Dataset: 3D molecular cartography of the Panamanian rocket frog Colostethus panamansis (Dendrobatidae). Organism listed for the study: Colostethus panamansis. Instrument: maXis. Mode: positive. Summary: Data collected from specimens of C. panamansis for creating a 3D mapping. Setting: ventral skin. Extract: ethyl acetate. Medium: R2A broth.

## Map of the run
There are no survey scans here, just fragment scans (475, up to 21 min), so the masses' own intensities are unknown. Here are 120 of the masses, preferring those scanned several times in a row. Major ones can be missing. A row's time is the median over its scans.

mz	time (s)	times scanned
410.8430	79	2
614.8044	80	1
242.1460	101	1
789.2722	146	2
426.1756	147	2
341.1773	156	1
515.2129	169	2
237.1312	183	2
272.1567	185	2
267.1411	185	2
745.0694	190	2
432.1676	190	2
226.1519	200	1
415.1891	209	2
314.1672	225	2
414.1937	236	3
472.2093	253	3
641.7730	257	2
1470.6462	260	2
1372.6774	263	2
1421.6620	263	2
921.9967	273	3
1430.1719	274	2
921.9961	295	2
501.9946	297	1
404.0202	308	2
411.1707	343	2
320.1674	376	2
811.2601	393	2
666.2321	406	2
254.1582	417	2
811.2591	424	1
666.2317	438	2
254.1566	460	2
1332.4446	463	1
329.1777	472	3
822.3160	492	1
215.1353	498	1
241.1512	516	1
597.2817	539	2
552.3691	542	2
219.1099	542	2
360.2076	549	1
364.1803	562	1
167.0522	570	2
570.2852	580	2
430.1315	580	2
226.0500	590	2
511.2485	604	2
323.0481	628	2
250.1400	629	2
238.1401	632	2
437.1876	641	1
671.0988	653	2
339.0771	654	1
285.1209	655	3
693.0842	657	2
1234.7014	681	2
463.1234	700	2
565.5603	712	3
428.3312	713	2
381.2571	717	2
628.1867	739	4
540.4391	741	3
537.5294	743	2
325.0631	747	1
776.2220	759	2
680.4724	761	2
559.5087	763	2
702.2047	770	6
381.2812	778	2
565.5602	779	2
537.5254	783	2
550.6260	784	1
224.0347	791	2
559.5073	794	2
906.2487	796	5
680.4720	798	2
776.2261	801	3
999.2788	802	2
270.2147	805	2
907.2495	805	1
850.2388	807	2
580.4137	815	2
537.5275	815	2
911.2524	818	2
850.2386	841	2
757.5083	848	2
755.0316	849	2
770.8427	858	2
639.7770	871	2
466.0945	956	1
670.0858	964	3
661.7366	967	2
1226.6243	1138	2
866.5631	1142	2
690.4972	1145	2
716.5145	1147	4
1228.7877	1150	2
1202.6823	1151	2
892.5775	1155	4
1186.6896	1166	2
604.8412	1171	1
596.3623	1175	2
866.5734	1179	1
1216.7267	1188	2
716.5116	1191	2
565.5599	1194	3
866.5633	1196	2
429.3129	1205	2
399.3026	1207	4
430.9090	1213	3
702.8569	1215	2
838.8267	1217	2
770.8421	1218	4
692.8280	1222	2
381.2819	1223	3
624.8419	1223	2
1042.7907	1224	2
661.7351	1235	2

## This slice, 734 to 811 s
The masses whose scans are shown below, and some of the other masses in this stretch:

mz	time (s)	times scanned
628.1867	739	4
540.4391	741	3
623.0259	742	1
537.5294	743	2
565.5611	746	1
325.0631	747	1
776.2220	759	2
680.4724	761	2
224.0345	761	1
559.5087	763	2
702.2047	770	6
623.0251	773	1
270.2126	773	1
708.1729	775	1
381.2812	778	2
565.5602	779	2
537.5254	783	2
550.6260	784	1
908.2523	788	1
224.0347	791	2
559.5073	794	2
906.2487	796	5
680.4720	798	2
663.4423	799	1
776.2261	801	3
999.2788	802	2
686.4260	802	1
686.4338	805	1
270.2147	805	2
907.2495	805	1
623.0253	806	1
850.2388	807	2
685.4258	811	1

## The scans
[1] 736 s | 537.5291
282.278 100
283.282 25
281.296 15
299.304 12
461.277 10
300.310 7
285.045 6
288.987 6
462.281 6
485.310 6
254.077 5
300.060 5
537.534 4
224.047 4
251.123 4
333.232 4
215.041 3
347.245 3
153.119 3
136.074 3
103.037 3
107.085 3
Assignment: [M+H]+ of C34H68N2O2; a weak lead is N-[2-(hexadecanoylamino)ethyl]hexadecanamide, CCCCCCCCCCCCCCCC(=O)NCCNC(=O)CCCCCCCCCCCCCCC or something close to it. This scan alone may not settle the call.
Peaks: 537.534 C34H69N2O2+ (precursor) | 299.304 C18H39N2O+ | 282.278 C18H36NO+ | 281.296 C18H37N2+

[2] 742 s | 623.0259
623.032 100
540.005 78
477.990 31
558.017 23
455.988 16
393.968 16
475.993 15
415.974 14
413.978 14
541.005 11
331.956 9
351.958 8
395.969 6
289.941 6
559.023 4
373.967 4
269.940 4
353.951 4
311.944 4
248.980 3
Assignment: Likely inorganic or metal-containing ion.

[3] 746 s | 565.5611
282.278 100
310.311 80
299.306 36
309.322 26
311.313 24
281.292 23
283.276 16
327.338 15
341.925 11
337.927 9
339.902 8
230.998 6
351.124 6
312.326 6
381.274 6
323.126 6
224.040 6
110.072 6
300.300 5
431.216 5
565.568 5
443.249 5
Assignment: [M+H]+ of C36H72N2O2; a weak lead is N-[2-(hexadecanoylamino)ethyl]octadecanamide, CCCCCCCCCCCCCCCCCC(=O)NCCNC(=O)CCCCCCCCCCCCCCC or something close to it. Likely class: Fatty Acyls.
Structure candidates for C36H72N2O2 [M+H]+, most likely first: N-[2-(hexadecanoylamino)ethyl]octadecanamide, CCCCCCCCCCCCCCCCCC(=O)NCCNC(=O)CCCCCCCCCCCCCCC, p=0.47 | none of these, p=0.53
Peaks: 565.568 C36H73N2O2+ (precursor) | 327.338 C20H43N2O+ | 312.326 C20H42NO+ | 310.311 C20H40NO+ | 299.306 C18H39N2O+ | 283.276 C17H35N2O+ | 282.278 C18H36NO+

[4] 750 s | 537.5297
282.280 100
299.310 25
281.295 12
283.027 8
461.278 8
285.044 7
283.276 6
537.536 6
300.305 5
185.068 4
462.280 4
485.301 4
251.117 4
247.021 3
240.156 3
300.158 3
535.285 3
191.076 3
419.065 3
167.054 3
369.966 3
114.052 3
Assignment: [M+H]+ of C34H68N2O2; a weak lead is N-[2-(hexadecanoylamino)ethyl]hexadecanamide, CCCCCCCCCCCCCCCC(=O)NCCNC(=O)CCCCCCCCCCCCCCC or something close to it. This scan alone may not settle the call.
Peaks: 537.536 C34H69N2O2+ (precursor) | 283.276 C17H35N2O+ | 282.280 C18H36NO+ | 281.295 C18H37N2+

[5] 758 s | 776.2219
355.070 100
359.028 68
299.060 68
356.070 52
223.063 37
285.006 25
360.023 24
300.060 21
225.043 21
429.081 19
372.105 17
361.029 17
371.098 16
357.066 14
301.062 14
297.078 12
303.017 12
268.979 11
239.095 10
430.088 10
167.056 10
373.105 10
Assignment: Likely siloxane background ion.

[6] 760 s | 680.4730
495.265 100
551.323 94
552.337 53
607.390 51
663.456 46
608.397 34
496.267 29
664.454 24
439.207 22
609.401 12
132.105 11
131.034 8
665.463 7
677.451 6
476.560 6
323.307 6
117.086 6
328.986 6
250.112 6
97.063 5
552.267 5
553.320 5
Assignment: Tentative composition C42H67NO4P+. Likely class: Organic phosphoric acids and derivatives.
Peaks: 664.454 C41H63NO4P+ | 663.456 C42H64O4P+ | 607.390 C38H56O4P+ | 551.323 C34H48O4P+ | 495.265 C30H40O4P+ | 439.207 C26H32O4P+ | 97.063 C6H9O+

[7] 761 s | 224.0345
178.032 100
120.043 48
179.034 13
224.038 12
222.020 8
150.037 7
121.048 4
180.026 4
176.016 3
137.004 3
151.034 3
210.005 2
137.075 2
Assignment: Ion C10H10NO3S+, likely [M+H]+ of C10H9NO3S; structure open.
Structure candidates for C10H9NO3S [M+H]+, most likely first: Dihydroaeruginoic acid, O=C(O)C1CSC(c2ccccc2O)=N1, p=0.11 | none of these, p=0.89
Peaks: 224.038 C10H10NO3S+ (precursor) | 178.032 C9H8NOS+ | 150.037 C8H8NS+ | 120.043 C7H6NO+

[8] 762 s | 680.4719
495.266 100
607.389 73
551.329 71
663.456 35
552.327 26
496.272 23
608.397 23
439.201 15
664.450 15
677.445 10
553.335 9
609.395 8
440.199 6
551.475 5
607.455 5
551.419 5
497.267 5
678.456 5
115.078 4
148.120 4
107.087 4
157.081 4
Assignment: Tentative composition C42H67NO4P+.
Peaks: 664.450 C41H63NO4P+ | 663.456 C42H64O4P+ | 607.389 C38H56O4P+ | 552.327 C33H47NO4P+ | 551.329 C34H48O4P+ | 495.266 C30H40O4P+ | 440.199 C25H31NO4P+ | 439.201 C26H32O4P+

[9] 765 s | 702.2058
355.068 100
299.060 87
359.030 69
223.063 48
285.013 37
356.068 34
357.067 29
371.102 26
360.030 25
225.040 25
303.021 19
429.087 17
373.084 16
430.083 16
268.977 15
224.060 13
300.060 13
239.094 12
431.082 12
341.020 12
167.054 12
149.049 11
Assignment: Likely siloxane background ion.

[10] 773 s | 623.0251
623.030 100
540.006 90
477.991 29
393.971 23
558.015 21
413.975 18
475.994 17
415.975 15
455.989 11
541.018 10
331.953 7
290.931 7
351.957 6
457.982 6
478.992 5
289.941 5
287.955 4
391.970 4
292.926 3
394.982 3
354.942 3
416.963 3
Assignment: Likely inorganic or metal-containing ion.

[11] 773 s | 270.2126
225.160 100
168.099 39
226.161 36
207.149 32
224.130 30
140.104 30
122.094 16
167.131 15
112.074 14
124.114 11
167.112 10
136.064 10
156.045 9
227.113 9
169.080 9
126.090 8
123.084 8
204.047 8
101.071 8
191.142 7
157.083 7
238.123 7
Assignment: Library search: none. Formula: undetermined.

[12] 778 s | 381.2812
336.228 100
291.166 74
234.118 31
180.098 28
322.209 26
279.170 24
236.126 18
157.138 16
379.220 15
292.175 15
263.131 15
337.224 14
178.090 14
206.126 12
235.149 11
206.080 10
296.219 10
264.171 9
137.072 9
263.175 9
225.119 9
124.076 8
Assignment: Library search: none. Formula: undetermined. Neutral losses: C3H9N to 322.209.

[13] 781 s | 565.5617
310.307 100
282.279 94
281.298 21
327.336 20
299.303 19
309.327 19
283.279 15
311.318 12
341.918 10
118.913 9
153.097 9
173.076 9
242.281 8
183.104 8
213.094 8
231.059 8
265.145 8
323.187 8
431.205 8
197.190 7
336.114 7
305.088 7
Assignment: [M+H]+ of C36H72N2O2; a weak lead is N-[2-(hexadecanoylamino)ethyl]octadecanamide, CCCCCCCCCCCCCCCCCC(=O)NCCNC(=O)CCCCCCCCCCCCCCC or something close to it. This scan alone may not settle the call.
Peaks: 327.336 C20H43N2O+ | 310.307 C20H40NO+ | 309.327 C20H41N2+ | 299.303 C18H39N2O+ | 282.279 C18H36NO+ | 281.298 C18H37N2+ | 197.190 C13H25O+

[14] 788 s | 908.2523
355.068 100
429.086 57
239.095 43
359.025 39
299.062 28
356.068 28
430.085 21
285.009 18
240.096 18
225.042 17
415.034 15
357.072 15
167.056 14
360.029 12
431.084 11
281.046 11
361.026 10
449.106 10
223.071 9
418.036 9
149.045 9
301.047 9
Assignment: Likely siloxane background ion.

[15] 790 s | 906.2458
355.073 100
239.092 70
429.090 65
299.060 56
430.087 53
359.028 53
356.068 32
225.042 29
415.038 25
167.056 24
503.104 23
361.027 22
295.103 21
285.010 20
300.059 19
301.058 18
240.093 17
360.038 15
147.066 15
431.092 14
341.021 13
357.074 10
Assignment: Likely siloxane background ion.

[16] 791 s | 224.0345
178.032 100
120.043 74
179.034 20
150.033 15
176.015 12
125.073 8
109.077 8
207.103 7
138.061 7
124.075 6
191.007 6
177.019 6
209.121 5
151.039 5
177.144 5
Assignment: Ion C10H10NO3S+, likely [M+H]+ of C10H9NO3S; structure open.
Structure candidates for C10H9NO3S [M+H]+, most likely first: Dihydroaeruginoic acid, O=C(O)C1CSC(c2ccccc2O)=N1, p=0.11 | none of these, p=0.89
Peaks: 178.032 C9H8NOS+ | 176.015 C9H6NOS+ | 124.075 C7H10NO+ | 120.043 C7H6NO+

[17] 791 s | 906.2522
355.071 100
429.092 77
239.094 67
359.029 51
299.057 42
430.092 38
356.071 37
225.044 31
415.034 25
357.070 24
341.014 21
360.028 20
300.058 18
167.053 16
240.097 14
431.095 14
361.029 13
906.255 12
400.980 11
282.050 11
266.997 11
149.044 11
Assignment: Likely siloxane background ion.

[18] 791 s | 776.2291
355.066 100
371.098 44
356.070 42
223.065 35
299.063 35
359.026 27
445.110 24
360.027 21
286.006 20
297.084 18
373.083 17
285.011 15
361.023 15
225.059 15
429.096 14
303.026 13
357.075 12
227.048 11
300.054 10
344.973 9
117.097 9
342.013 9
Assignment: Likely siloxane background ion.

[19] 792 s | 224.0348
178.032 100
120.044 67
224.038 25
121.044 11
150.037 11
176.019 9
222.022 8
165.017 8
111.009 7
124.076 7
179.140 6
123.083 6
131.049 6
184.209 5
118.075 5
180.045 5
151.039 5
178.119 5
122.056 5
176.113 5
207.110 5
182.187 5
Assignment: Ion C10H10NO3S+, likely [M+H]+ of C10H9NO3S; structure open.
Structure candidates for C10H9NO3S [M+H]+, most likely first: Dihydroaeruginoic acid, O=C(O)C1CSC(c2ccccc2O)=N1, p=0.10 | none of these, p=0.90
Peaks: 224.038 C10H10NO3S+ (precursor) | 178.032 C9H8NOS+ | 176.019 C9H6NOS+ | 150.037 C8H8NS+ | 131.049 C9H7O+ | 124.076 C7H10NO+ | 120.044 C7H6NO+ | 111.009 C5H3O3+

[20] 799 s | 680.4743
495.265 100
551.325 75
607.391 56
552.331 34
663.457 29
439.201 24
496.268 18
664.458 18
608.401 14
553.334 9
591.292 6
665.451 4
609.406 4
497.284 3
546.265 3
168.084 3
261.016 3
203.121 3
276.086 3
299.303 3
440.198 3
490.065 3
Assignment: [M+NH4]+ of C42H63O4P, probably Tris(2,4-di-tert-butylphenyl)phosphate, CC(C)(C)c1ccc(OP(=O)(Oc2ccc(C(C)(C)C)cc2C(C)(C)C)Oc2ccc(C(C)(C)C)cc2C(C)(C)C)c(C(C)(C)C)c1.
Structure candidates for C42H63O4P [M+NH4]+, most likely first: Tris(2,4-di-tert-butylphenyl)phosphate, CC(C)(C)c1ccc(OP(=O)(Oc2ccc(C(C)(C)C)cc2C(C)(C)C)Oc2ccc(C(C)(C)C)cc2C(C)(C)C)c(C(C)(C)C)c1, p=0.72 | none of these, p=0.28
Peaks: 663.457 C42H64O4P+ | 607.391 C38H56O4P+ | 551.325 C34H48O4P+ | 495.265 C30H40O4P+ | 439.201 C26H32O4P+

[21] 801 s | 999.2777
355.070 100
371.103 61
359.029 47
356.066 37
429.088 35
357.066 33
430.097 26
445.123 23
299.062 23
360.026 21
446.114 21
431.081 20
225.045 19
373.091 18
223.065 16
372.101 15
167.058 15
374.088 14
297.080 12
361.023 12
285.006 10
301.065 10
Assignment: Likely siloxane background ion. This scan alone may not settle the call.

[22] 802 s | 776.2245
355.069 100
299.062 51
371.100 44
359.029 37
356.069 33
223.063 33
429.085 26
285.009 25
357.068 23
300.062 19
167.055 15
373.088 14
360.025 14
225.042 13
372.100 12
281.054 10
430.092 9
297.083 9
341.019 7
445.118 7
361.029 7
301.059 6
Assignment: Likely siloxane background ion.

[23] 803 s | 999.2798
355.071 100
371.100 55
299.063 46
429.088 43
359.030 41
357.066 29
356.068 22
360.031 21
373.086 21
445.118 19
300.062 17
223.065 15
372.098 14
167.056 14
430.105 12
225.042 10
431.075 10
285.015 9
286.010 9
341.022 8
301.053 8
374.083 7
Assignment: Likely siloxane background ion.

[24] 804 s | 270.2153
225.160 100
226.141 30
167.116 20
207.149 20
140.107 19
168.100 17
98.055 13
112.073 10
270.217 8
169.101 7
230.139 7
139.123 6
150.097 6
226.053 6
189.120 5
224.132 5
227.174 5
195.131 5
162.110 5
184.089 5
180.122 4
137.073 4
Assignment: Tentative composition C14H28N3O2+. This scan alone may not settle the call.
Peaks: 270.217 C14H28N3O2+ (precursor) | 227.174 C12H23N2O2+ | 225.160 C12H21N2O2+ | 207.149 C12H19N2O+ | 167.116 C9H15N2O+ | 140.107 C8H14NO+ | 139.123 C8H15N2+

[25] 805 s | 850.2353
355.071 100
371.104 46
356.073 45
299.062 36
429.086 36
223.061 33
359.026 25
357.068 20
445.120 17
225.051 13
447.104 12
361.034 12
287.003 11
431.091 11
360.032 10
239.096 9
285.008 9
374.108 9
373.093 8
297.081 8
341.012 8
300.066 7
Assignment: Likely siloxane background ion.

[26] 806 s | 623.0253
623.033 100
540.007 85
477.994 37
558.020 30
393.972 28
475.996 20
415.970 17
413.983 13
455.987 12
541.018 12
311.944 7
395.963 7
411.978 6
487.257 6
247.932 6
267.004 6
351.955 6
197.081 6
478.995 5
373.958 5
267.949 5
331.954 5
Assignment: Likely inorganic or metal-containing ion.

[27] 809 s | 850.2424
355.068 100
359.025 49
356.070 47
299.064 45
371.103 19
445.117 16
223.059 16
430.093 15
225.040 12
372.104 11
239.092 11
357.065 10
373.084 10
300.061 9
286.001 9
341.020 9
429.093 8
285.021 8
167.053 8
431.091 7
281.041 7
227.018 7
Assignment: Likely siloxane background ion.

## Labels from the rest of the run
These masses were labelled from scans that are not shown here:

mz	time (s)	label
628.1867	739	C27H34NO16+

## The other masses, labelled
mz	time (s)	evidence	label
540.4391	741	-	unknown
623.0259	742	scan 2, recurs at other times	probably an inorganic or metal-containing ion (perhaps background, or a peak's tail)
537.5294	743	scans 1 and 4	tentatively N-[2-(hexadecanoylamino)ethyl]hexadecanamide or an isomer, C34H68N2O2 [M+H]+, usually a lab contaminant
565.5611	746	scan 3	tentatively N-[2-(hexadecanoylamino)ethyl]octadecanamide or an isomer, C36H72N2O2 [M+H]+, usually a lab contaminant
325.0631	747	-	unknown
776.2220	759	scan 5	probably a siloxane background ion
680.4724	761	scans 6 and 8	tentatively C42H67NO4P+
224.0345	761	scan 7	probably C10H9NO3S [M+H]+
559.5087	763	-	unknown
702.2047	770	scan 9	probably a siloxane background ion
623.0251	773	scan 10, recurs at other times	probably an inorganic or metal-containing ion (perhaps background, or a peak's tail)
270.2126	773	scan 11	unknown
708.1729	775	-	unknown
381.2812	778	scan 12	unknown
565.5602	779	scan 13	tentatively N-[2-(hexadecanoylamino)ethyl]octadecanamide or an isomer, C36H72N2O2 [M+H]+, usually a lab contaminant
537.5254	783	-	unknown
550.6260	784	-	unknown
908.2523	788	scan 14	probably a siloxane background ion
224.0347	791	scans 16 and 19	probably C10H9NO3S [M+H]+
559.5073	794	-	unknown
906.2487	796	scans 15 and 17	probably a siloxane background ion
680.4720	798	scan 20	likely Tris(2,4-di-tert-butylphenyl)phosphate, C42H63O4P [M+NH4]+, usually a lab contaminant
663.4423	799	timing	probably [M+H]+ of the molecule that gives 680.4720 (likely Tris(2,4-di-tert-butylphenyl)phosphate), usually a lab contaminant
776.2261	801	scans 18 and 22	probably a siloxane background ion
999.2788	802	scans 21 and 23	probably a siloxane background ion
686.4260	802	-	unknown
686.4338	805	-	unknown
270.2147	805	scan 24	tentatively C14H28N3O2+
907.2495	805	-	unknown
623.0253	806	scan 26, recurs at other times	probably an inorganic or metal-containing ion (perhaps background, or a peak's tail)
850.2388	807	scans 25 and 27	probably a siloxane background ion
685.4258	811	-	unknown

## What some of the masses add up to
- At 798 s, 2 masses probably come from one molecule, likely Tris(2,4-di-tert-butylphenyl)phosphate (C42H63O4P), usually a lab contaminant: 680.4720 [M+NH4]+ and 663.4423 [M+H]+.